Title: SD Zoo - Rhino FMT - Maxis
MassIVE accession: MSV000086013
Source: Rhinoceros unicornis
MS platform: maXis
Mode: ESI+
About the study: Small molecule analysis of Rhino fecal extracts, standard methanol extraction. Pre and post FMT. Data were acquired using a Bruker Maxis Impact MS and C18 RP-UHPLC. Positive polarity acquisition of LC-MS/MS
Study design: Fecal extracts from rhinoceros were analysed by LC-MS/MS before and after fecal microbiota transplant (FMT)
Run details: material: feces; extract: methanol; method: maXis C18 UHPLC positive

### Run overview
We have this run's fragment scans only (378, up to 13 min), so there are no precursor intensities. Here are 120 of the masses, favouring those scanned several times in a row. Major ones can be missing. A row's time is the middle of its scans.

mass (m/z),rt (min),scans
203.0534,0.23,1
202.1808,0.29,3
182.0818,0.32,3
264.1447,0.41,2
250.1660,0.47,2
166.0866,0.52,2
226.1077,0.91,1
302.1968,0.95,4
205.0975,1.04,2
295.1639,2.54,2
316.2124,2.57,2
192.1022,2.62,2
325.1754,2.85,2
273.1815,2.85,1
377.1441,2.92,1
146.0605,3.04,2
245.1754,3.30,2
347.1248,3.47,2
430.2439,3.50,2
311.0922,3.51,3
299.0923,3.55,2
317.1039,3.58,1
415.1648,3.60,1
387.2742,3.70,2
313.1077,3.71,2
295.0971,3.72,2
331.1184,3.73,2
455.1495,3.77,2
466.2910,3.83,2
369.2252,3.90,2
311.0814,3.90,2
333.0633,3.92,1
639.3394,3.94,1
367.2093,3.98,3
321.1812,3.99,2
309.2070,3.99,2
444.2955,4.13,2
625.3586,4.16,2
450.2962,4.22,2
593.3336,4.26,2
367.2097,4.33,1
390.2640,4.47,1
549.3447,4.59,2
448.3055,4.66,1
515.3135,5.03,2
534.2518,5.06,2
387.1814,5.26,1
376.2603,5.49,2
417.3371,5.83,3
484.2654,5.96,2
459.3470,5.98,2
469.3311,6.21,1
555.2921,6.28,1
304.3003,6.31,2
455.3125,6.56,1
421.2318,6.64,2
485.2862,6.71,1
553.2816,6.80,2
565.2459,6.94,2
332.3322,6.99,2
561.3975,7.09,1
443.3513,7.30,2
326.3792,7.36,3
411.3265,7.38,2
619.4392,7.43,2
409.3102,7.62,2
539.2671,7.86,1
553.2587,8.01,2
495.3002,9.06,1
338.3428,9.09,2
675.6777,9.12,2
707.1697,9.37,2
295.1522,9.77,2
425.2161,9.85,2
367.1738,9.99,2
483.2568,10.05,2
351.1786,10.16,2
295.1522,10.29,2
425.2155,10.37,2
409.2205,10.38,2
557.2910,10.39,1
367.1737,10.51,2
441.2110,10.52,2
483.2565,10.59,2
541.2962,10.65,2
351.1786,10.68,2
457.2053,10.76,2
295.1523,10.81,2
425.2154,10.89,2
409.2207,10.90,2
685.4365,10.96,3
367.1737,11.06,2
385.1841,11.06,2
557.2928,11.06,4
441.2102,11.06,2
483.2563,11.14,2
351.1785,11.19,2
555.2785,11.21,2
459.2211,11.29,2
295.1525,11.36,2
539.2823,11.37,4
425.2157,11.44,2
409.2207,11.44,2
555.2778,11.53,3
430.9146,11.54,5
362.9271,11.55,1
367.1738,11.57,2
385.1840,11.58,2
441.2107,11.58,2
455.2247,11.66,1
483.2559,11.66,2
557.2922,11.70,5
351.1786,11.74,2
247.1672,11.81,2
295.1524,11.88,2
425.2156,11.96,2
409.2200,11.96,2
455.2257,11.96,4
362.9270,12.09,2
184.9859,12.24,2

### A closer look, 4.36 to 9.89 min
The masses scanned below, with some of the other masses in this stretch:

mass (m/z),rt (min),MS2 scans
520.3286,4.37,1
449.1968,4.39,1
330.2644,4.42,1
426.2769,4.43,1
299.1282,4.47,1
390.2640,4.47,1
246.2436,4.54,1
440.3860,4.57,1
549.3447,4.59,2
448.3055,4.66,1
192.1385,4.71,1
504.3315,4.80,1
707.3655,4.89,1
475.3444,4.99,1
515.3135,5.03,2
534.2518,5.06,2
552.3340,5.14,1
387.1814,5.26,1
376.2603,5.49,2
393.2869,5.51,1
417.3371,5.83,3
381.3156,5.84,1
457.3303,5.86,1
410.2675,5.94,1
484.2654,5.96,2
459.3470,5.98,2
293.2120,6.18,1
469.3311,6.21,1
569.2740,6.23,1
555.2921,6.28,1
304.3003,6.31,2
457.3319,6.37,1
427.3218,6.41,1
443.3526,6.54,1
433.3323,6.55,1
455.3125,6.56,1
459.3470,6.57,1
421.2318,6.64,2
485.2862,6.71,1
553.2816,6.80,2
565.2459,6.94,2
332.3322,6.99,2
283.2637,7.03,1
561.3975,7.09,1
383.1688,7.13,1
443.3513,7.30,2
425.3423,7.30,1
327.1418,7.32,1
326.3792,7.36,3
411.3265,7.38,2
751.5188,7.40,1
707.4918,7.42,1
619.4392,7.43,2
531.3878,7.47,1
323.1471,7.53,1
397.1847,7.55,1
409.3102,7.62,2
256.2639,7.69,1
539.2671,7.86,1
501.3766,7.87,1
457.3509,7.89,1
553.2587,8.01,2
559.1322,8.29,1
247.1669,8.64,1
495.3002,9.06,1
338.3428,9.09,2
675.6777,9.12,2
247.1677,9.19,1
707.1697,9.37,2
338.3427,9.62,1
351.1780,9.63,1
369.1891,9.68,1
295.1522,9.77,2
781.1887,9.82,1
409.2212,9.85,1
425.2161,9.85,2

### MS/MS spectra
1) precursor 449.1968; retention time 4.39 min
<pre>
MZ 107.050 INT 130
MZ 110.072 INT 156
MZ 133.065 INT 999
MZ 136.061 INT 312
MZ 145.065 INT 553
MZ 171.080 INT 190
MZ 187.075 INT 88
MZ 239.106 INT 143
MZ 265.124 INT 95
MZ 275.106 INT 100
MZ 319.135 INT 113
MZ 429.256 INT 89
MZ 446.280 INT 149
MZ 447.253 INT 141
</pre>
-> C27H29O6+; most likely C27H28O6 as [M+H]+. No structure assigned.
Peaks: 107.050 C7H7O+; 133.065 C9H9O+; 145.065 C10H9O+; 187.075 C12H11O2+; 265.124 C18H17O2+; 319.135 C21H19O3+

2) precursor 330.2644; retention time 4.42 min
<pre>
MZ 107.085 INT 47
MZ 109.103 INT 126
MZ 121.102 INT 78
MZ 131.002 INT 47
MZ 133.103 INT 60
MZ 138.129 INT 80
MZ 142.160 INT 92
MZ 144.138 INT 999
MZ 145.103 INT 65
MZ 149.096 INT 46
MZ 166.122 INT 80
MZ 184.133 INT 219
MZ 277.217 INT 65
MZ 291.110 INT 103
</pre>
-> C18H36NO4+; most likely C18H35NO4 as [M+H]+. No structure assigned.
Peaks: 107.085 C8H11+; 109.103 C8H13+; 121.102 C9H13+; 133.103 C10H13+; 142.160 C9H20N+; 144.138 C8H18NO+; 145.103 C11H13+; 149.096 C10H13O+; 166.122 C10H16NO+; 184.133 C10H18NO2+; 277.217 C18H29O2+
Ranked candidates for C18H35NO4 [M+H]+: 0.05 N,1-dihydroxy-1-oxooctadec-9-en-9-amine oxide, CCCCCCCCC=C(CCCCCCCC(=O)O)[NH+]([O-])O; 0.03 O=C(O)CCCCCCCCC(=O)NCCCCCCCCO (in silico); 0.92 something else

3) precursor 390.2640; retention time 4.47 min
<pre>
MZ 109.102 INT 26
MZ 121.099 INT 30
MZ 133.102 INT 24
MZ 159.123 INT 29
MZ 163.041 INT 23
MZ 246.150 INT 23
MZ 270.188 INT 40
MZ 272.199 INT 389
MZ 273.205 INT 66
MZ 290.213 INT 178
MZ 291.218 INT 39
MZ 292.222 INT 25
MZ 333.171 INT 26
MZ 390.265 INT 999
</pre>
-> C23H36NO4+; most likely C23H35NO4 as [M+H]+. No structure assigned.
Peaks: 109.102 C8H13+; 133.102 C10H13+; 246.150 C15H20NO2+; 290.213 C18H28NO2+; 390.265 precursor

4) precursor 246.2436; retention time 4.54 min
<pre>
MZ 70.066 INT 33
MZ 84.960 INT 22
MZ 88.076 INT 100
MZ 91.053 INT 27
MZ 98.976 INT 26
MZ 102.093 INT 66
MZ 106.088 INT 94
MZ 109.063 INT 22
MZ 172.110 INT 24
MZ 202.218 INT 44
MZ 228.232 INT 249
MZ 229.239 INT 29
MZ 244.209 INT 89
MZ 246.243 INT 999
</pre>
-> The ion is C14H32NO2+. Likely class: Fatty Acyls. This scan alone may not settle the call.
Peaks: 202.218 C12H28NO+; 228.232 C14H30NO+; 246.243 precursor

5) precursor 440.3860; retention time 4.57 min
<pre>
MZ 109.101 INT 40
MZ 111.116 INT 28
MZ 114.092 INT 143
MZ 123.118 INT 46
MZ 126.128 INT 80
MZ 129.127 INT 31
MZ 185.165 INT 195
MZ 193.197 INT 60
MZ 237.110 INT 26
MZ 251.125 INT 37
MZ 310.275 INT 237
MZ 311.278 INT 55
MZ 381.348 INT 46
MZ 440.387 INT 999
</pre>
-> Tentative composition C25H50N3O3+.
Peaks: 109.101 C8H13+; 111.116 C8H15+; 114.092 C6H12NO+; 123.118 C9H15+; 126.128 C8H16N+; 185.165 C10H21N2O+; 193.197 C14H25+; 310.275 C19H36NO2+; 381.348 C23H45N2O2+; 440.387 precursor

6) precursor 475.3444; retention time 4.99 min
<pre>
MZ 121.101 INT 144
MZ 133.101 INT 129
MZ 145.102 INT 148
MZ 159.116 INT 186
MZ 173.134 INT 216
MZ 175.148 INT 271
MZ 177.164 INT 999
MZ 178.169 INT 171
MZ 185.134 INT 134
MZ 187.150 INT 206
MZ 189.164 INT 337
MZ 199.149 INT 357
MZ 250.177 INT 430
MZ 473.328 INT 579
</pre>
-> C29H47O5+; most likely C29H46O5 as [M+H]+. No structure assigned.
Peaks: 121.101 C9H13+; 133.101 C10H13+; 145.102 C11H13+; 173.134 C13H17+; 175.148 C13H19+; 177.164 C13H21+; 185.134 C14H17+; 187.150 C14H19+; 189.164 C14H21+; 199.149 C15H19+

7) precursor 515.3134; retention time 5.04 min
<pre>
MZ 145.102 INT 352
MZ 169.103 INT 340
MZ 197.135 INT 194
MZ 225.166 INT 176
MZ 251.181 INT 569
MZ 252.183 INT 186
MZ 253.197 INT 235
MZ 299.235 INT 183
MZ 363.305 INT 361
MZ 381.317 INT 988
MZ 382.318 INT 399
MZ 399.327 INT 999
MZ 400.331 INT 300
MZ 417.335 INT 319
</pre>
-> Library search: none. Formula: undetermined. Losses from the precursor: H3PO4 to 417.335. Fragments with one fitting formula: 145.102 C11H13+.

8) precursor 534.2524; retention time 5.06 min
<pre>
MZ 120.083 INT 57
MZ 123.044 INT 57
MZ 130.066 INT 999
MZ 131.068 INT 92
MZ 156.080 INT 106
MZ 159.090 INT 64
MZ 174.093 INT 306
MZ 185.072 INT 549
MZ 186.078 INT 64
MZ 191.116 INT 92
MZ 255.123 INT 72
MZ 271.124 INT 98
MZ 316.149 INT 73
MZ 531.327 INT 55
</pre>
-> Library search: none. Formula: undetermined. Fragments with one fitting formula: 130.066 C9H8N+.

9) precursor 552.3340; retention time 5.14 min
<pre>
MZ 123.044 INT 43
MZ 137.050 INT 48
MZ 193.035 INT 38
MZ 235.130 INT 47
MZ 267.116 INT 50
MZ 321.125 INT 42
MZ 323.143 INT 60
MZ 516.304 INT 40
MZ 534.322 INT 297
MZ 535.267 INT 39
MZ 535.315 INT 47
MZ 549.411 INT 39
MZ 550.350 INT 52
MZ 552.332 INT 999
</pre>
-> Tentative composition C33H46NO6+. This scan alone may not settle the call.

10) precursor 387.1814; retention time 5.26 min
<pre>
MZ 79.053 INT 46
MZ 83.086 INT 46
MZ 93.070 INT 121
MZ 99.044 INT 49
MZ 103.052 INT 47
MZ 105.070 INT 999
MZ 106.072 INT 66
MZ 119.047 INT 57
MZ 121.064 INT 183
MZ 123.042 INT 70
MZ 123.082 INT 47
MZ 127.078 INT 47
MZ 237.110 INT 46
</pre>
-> Tentatively Cc1ccc(C2OC3COC(c4ccc(C)cc4)OC3C(C(O)CO)O2)cc1 (C22H26O6, [M+H]+). This scan alone may not settle the call.
Peaks: 79.053 C6H7+; 83.086 C6H11+; 93.070 C7H9+; 99.044 C5H7O2+; 105.070 C8H9+
Ranked candidates for C22H26O6 [M+H]+: 0.60 Cc1ccc(C2OC3COC(c4ccc(C)cc4)OC3C(C(O)CO)O2)cc1; 0.03 Cc1ccccc1C1OC2COC(c3ccccc3C)OC2C(C(O)CO)O1; 0.37 something else

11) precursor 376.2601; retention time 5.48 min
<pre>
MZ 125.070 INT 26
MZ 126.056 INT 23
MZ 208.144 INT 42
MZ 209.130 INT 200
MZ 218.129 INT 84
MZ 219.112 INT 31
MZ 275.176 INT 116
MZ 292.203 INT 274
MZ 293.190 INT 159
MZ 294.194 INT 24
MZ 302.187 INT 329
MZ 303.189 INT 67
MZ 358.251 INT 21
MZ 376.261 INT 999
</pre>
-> [M+H]+ of C21H33N3O3, probably CC(C)(C)C(=O)Nc1cc(NC(=O)C(C)(C)C)cc(NC(=O)C(C)(C)C)c1.
Peaks: 126.056 C6H8NO2+; 209.130 C11H17N2O2+; 218.129 C12H16N3O+; 275.176 C16H23N2O2+; 292.203 C16H26N3O2+; 302.187 C17H24N3O2+; 358.251 C21H32N3O2+; 376.261 precursor
Ranked candidates for C21H33N3O3 [M+H]+: 0.71 CC(C)(C)C(=O)Nc1cc(NC(=O)C(C)(C)C)cc(NC(=O)C(C)(C)C)c1; 0.29 something else

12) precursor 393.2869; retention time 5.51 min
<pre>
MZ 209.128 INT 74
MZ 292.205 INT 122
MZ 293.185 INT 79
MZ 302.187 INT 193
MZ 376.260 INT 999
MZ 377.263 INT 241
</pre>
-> Comes out with scan 11, and the two masses fit one molecule, C21H33N3O3, as [M+H]+ there and [M+NH4]+ here. Tentatively CC(C)(C)C(=O)Nc1cc(NC(=O)C(C)(C)C)cc(NC(=O)C(C)(C)C)c1 (C21H33N3O3, [M+NH4]+). Likely class: Benzene and substituted derivatives.
Peaks: 292.205 C18H28O3+•; 293.185 C16H25N2O3+; 376.260 C21H34N3O3+
Ranked candidates for C21H33N3O3 [M+NH4]+: 0.67 CC(C)(C)C(=O)Nc1cc(NC(=O)C(C)(C)C)cc(NC(=O)C(C)(C)C)c1; 0.05 N-[3,5-bis(2-methylbutanoylamino)phenyl]-2-methylbutanamide, CCC(C)C(=O)Nc1cc(NC(=O)C(C)CC)cc(NC(=O)C(C)CC)c1; 0.28 something else

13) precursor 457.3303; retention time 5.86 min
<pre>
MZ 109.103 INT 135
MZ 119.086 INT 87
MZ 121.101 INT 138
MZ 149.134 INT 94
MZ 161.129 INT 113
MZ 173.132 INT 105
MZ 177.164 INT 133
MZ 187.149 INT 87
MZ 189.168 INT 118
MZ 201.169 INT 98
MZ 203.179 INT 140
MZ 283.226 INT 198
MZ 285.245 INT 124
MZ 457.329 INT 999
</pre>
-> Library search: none. Formula: undetermined. Fragments with one fitting formula: 149.134 C11H17+, 119.086 C9H11+.

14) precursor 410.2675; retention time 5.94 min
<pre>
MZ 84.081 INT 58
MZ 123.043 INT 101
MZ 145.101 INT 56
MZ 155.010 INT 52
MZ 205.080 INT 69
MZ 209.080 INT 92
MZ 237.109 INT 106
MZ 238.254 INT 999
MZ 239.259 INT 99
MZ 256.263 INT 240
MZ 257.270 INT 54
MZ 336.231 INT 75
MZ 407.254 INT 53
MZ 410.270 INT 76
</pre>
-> Probably LPE O-14:1, C19H40NO6P, as [M+H]+.
Peaks: 84.081 C5H10N+; 145.101 C11H13+; 238.254 C16H32N+; 256.263 C16H34NO+; 336.231 C16H35NO4P+; 410.270 precursor

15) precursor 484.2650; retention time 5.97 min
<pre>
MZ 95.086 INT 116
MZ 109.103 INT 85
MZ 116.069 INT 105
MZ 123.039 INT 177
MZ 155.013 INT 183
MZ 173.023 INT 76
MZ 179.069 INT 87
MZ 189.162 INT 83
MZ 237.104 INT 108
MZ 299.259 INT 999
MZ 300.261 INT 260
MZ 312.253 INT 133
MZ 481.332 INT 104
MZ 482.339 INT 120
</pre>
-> Probably LPS 15:0, C21H42NO9P, as [M+H]+.
Peaks: 95.086 C7H11+; 109.103 C8H13+; 173.023 C3H10O6P+; 299.259 C18H35O3+; 312.253 C18H34NO3+

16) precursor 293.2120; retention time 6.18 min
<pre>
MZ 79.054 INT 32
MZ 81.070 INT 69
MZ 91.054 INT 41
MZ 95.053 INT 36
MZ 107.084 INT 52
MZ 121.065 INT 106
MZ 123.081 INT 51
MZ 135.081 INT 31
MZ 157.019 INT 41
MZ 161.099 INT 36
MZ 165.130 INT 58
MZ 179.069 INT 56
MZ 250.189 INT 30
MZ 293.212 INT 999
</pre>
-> Tentative composition C18H29O3+.

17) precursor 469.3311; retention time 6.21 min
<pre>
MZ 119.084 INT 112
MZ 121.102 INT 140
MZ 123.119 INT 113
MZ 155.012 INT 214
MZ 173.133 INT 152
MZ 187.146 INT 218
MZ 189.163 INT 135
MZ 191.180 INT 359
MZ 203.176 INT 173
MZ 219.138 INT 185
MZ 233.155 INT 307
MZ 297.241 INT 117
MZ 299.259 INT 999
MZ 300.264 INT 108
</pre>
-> The ion is C30H45O4+. This scan alone may not settle the call.
Peaks: 121.102 C9H13+; 173.133 C13H17+; 191.180 C14H23+; 219.138 C14H19O2+; 233.155 C15H21O2+; 299.259 C18H35O3+

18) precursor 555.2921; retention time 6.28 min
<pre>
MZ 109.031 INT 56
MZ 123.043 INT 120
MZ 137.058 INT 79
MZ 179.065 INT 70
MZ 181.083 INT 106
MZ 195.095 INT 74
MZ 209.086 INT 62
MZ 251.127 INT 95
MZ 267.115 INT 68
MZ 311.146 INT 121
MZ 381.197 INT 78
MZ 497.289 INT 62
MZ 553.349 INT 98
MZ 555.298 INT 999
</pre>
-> Tentative composition C30H44NaO8+. This scan alone may not settle the call.

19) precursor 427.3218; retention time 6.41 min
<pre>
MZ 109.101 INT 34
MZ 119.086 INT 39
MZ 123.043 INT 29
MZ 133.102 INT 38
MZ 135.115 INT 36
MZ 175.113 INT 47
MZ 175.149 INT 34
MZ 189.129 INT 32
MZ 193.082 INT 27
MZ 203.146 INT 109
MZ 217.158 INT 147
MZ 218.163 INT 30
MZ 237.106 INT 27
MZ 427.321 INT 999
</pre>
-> The ion is C28H43O3+. This scan alone may not settle the call.

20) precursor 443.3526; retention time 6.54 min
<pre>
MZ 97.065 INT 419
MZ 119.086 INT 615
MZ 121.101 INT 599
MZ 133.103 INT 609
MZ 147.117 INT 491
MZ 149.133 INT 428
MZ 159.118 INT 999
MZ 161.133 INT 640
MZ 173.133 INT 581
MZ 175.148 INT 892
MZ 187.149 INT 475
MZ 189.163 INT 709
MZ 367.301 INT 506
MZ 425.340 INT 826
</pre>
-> C29H47O3+; most likely C29H46O3 as [M+H]+. No structure assigned.
Peaks: 97.065 C6H9O+; 119.086 C9H11+; 121.101 C9H13+; 133.103 C10H13+; 147.117 C11H15+; 149.133 C11H17+; 159.118 C12H15+; 161.133 C12H17+; 173.133 C13H17+; 175.148 C13H19+; 187.149 C14H19+; 367.301 C26H39O+

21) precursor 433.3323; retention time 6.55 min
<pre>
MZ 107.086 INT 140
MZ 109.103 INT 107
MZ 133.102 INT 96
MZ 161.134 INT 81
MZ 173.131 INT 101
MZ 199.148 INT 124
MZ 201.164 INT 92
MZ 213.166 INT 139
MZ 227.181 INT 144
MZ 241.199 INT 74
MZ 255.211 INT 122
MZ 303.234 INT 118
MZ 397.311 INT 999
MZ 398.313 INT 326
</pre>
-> [M+H-H2O]+ of C27H46O5; probably trihydroxycholestanoic acid, CC(CCCC(C)C1CCC2C3C(O)CC4CC(O)CCC4(C)C3CC(O)C12C)C(=O)O or a near isomer. Likely class: Steroids and steroid derivatives.
Peaks: 107.086 C8H11+; 133.102 C10H13+; 161.134 C12H17+; 199.148 C15H19+; 201.164 C15H21+; 227.181 C17H23+; 255.211 C19H27+; 303.234 C20H31O2+; 397.311 C27H41O2+
Ranked candidates: 0.13 trihydroxycholestanoic acid, CC(CCCC(C)C1CCC2C3C(O)CC4CC(O)CCC4(C)C3CC(O)C12C)C(=O)O as [M+H-H2O]+; 0.04 3beta,7alpha-Dihydroxy-5-cholestenoate, CC(CCCC(C)C1CCC2C3C(O)C=C4CC(O)CCC4(C)C3CCC12C)C(=O)O as [M+H]+; 0.04 3beta,4beta-dihydroxycholest-5-en-26-oate, CC(CCCC(C)C1CCC2C3CC=C4C(O)C(O)CCC4(C)C3CCC12C)C(=O)O as [M+H]+; 0.79 something else

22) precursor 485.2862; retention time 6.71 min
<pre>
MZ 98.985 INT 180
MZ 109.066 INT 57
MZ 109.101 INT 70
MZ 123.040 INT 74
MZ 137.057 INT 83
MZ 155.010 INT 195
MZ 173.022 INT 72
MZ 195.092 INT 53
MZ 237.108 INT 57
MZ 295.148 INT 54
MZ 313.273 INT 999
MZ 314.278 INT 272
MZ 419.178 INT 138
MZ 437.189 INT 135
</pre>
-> Probably LPG 16:0, C22H45O9P, as [M+H]+.
Peaks: 98.985 H4O4P+; 109.066 C7H9O+; 109.101 C8H13+; 155.010 C3H8O5P+; 173.022 C3H10O6P+; 313.273 C19H37O3+

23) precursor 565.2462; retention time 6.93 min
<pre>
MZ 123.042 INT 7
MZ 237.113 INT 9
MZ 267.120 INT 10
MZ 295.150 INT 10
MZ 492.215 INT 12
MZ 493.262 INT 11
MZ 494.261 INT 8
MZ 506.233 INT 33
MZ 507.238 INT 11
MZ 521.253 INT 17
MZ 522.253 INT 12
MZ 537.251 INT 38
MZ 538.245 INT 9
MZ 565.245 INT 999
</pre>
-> Tentative composition C33H33N4O5+.

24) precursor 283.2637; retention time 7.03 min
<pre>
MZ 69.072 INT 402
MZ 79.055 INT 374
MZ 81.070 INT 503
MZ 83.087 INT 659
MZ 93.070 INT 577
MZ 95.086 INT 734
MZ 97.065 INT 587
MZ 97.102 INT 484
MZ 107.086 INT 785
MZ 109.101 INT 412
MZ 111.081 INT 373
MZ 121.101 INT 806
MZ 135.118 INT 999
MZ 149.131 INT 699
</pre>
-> C18H35O2+; most likely C18H34O2 as [M+H]+. No structure assigned. Likely class: Fatty Acyls.
Peaks: 79.055 C6H7+; 81.070 C6H9+; 83.087 C6H11+; 93.070 C7H9+; 95.086 C7H11+; 97.065 C6H9O+; 97.102 C7H13+; 107.086 C8H11+; 109.101 C8H13+; 111.081 C7H11O+; 121.101 C9H13+; 135.118 C10H15+

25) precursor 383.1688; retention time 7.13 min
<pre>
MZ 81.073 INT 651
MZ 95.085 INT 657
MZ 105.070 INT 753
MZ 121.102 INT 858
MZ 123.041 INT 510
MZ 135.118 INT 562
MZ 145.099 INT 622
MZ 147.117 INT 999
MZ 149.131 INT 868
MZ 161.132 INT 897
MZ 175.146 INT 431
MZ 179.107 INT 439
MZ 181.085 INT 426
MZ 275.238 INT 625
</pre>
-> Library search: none. Candidate ion formulas, none certain: C17H28NaO8+, score 0.15. Fragments with one fitting formula: 147.117 C11H15+, 135.118 C10H15+, 121.102 C9H13+, 105.070 C8H9+, 95.085 C7H11+.

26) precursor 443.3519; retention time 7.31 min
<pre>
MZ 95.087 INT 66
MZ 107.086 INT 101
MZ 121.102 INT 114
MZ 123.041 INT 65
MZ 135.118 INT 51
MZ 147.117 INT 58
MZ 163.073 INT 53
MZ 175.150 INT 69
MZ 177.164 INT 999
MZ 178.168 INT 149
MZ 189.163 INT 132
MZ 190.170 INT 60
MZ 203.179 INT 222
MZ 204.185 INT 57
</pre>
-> C29H47O3+; most likely C29H46O3 as [M+H]+. No structure assigned. Likely class: Prenol lipids.
Peaks: 95.087 C7H11+; 107.086 C8H11+; 121.102 C9H13+; 135.118 C10H15+; 147.117 C11H15+; 175.150 C13H19+; 177.164 C13H21+; 189.163 C14H21+; 203.179 C15H23+

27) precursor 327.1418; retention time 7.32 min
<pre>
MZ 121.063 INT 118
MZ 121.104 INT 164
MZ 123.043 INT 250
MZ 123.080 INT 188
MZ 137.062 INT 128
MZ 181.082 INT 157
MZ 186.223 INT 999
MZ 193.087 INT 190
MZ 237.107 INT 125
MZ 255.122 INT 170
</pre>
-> Tentative composition C14H24NaO7+. The call may need more than this one scan.

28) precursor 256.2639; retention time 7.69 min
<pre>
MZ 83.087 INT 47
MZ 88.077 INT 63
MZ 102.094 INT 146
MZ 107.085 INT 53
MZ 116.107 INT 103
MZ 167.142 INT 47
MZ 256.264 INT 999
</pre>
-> The ion is C16H34NO+.
Peaks: 83.087 C6H11+; 88.077 C4H10NO+; 107.085 C8H11+; 116.107 C6H14NO+; 256.264 precursor

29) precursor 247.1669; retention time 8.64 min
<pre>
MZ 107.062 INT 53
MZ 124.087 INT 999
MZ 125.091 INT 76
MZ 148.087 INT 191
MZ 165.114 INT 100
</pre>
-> Tentative composition C12H19N6+.
Peaks: 124.087 C6H10N3+; 148.087 C8H10N3+; 165.114 C8H13N4+

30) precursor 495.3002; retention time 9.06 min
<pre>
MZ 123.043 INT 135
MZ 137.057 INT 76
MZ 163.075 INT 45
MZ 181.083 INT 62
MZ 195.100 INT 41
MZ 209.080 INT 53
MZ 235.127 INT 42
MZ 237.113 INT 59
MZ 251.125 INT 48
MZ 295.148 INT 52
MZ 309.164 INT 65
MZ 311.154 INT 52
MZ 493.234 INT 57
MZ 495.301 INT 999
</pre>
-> Tentative composition C29H45NaO3P+. This ion alone may not settle the call.

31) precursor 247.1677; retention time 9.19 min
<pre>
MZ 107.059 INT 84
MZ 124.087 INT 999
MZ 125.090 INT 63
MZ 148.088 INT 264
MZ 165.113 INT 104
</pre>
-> Tentative composition C12H19N6+.
Peaks: 124.087 C6H10N3+; 148.088 C8H10N3+; 165.113 C8H13N4+

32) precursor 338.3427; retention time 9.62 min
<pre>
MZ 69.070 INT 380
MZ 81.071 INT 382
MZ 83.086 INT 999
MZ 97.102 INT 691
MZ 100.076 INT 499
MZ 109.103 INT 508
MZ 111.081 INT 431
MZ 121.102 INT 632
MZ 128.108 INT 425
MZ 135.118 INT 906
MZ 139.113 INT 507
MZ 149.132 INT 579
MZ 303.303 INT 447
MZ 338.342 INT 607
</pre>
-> C22H44NO+; most likely C22H43NO as [M+H]+. No structure assigned.
Peaks: 69.070 C5H9+; 81.071 C6H9+; 83.086 C6H11+; 97.102 C7H13+; 100.076 C5H10NO+; 111.081 C7H11O+; 121.102 C9H13+; 128.108 C7H14NO+; 135.118 C10H15+; 139.113 C9H15O+; 149.132 C11H17+; 338.342 precursor

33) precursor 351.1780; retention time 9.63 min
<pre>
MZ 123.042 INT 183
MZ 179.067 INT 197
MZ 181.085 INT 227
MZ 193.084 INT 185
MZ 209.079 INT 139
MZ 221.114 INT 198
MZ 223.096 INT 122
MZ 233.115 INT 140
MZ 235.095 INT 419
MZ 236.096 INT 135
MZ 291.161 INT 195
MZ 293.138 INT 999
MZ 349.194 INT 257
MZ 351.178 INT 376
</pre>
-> C17H28NaO6+; most likely C17H28O6 as [M+Na]+. No structure assigned.
Peaks: 179.067 C8H12NaO3+; 193.084 C9H14NaO3+; 209.079 C9H14NaO4+; 223.096 C10H16NaO4+; 233.115 C12H18NaO3+; 235.095 C11H16NaO4+; 291.161 C17H23O4+; 351.178 precursor

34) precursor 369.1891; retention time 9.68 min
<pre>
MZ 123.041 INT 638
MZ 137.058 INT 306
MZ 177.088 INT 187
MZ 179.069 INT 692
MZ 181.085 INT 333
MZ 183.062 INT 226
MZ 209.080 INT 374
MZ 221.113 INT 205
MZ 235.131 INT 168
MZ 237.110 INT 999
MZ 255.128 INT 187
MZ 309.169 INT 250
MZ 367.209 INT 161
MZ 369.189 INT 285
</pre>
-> Tentative composition C17H30NaO7+. This ion alone may not settle the call.
Peaks: 137.058 C6H10NaO2+; 177.088 C9H14NaO2+; 179.069 C8H12NaO3+; 181.085 C8H14NaO3+; 209.080 C9H14NaO4+; 235.131 C12H20NaO3+; 309.169 C15H26NaO5+; 369.189 precursor

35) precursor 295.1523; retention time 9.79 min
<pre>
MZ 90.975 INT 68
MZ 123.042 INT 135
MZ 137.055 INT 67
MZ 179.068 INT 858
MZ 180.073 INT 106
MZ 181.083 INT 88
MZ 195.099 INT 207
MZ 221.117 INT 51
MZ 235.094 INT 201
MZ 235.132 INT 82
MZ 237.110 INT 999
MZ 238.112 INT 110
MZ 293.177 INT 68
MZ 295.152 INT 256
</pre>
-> Tentative composition C14H24NaO5+.
Peaks: 179.068 C8H12NaO3+; 195.099 C9H16NaO3+; 235.094 C11H16NaO4+; 235.132 C12H20NaO3+; 295.152 precursor
Ranked candidates for C14H24O5 [M+Na]+: 0.16 1,2-bis[(4S)-2,2-dimethyl-1,3-dioxolan-4-yl]but-3-en-2-ol, C=CC(O)(CC1COC(C)(C)O1)C1COC(C)(C)O1; 0.84 something else

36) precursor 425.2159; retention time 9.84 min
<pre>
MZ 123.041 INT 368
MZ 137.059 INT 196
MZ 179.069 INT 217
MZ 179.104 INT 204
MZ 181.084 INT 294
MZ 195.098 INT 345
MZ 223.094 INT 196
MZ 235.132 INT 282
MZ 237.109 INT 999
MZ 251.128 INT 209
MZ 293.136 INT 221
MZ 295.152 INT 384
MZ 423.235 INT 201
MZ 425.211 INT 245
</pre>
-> C20H34NaO8+; most likely C20H34O8 as [M+Na]+. No structure assigned.
Peaks: 179.069 C8H12NaO3+; 181.084 C8H14NaO3+; 223.094 C10H16NaO4+; 293.136 C14H22NaO5+; 295.152 C14H24NaO5+

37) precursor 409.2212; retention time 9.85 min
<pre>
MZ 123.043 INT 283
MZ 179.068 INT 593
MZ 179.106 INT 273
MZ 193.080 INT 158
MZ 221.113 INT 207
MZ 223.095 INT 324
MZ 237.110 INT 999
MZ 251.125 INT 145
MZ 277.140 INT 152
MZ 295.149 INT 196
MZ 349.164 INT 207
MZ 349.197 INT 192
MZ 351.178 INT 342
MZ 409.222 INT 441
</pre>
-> Tentative composition C20H34NaO7+. This scan alone may not settle the call.
Peaks: 179.068 C8H12NaO3+; 179.106 C11H15O2+; 223.095 C10H16NaO4+; 251.125 C12H20NaO4+; 349.164 C17H26NaO6+; 351.178 C17H28NaO6+; 409.222 precursor

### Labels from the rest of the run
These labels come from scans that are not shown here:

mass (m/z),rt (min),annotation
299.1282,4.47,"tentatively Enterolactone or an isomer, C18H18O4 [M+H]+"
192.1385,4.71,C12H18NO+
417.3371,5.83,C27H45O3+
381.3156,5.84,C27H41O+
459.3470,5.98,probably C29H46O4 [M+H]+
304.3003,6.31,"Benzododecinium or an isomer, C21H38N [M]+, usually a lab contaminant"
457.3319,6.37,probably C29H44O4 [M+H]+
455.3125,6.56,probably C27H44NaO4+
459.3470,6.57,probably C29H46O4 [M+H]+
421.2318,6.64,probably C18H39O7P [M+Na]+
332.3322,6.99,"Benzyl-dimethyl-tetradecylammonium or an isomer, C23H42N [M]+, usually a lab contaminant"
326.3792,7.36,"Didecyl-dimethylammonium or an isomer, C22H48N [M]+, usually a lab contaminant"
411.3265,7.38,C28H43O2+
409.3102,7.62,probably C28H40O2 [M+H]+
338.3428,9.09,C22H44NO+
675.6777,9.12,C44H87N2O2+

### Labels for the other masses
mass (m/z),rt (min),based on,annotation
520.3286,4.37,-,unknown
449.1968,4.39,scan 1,probably C27H28O6 [M+H]+
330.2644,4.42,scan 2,probably C18H35NO4 [M+H]+
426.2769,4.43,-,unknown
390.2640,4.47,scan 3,probably C23H35NO4 [M+H]+
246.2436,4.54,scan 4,probably C14H32NO2+
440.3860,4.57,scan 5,tentatively C25H50N3O3+
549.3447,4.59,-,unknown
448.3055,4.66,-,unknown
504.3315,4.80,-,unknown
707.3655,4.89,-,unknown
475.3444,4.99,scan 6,probably C29H46O5 [M+H]+
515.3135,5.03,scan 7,unknown
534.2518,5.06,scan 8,unknown
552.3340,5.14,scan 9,tentatively C33H46NO6+
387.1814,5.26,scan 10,"tentatively Cc1ccc(C2OC3COC(c4ccc(C)cc4)OC3C(C(O)CO)O2)cc1, C22H26O6 [M+H]+"
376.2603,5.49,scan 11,"likely CC(C)(C)C(=O)Nc1cc(NC(=O)C(C)(C)C)cc(NC(=O)C(C)(C)C)c1, C21H33N3O3 [M+H]+, usually a lab contaminant"
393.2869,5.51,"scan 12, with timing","probably [M+NH4]+ of the molecule that gives 376.2603 (C21H33N3O3), usually a lab contaminant"
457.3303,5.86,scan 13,unknown
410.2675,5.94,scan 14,"likely LPE O-14:1, C19H40NO6P [M+H]+"
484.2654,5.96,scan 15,"likely LPS 15:0, C21H42NO9P [M+H]+"
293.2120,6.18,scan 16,tentatively C18H29O3+
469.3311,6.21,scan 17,probably C30H45O4+
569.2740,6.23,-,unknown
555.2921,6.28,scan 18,tentatively C30H44NaO8+
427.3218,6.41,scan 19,probably C28H43O3+
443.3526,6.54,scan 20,probably C29H46O3 [M+H]+
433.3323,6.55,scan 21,"likely trihydroxycholestanoic acid or an isomer, C27H46O5 [M+H-H2O]+"
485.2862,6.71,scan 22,"likely LPG 16:0, C22H45O9P [M+H]+"
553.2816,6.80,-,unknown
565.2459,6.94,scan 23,tentatively C33H33N4O5+
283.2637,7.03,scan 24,probably C18H34O2 [M+H]+
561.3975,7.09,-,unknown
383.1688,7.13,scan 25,unknown
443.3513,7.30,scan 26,probably C29H46O3 [M+H]+
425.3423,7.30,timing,probably [M+H-H2O]+ of the molecule that gives 443.3513 (C29H46O3)
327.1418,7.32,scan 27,tentatively C14H24NaO7+
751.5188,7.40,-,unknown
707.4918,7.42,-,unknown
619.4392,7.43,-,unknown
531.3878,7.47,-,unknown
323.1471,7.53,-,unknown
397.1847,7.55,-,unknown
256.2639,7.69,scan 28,C16H34NO+
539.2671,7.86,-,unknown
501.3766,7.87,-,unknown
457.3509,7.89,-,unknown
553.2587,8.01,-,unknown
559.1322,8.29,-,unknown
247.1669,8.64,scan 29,tentatively C12H19N6+
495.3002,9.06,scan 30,tentatively C29H45NaO3P+
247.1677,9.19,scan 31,tentatively C12H19N6+
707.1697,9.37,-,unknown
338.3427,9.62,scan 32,probably C22H43NO [M+H]+
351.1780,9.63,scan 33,probably C17H28O6 [M+Na]+
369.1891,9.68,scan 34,tentatively C17H30NaO7+
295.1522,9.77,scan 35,tentatively C14H24NaO5+
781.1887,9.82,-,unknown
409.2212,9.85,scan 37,tentatively C20H34NaO7+
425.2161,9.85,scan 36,probably C20H34O8 [M+Na]+

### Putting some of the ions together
- At 5.49 min, 2 masses probably come from one molecule, likely CC(C)(C)C(=O)Nc1cc(NC(=O)C(C)(C)C)cc(NC(=O)C(C)(C)C)c1 (C21H33N3O3), usually a lab contaminant: 376.2603 [M+H]+ and 393.2869 [M+NH4]+.
- At 7.30 min, 2 masses probably come from one molecule, C29H46O3: 443.3513 [M+H]+ and 425.3423 [M+H-H2O]+.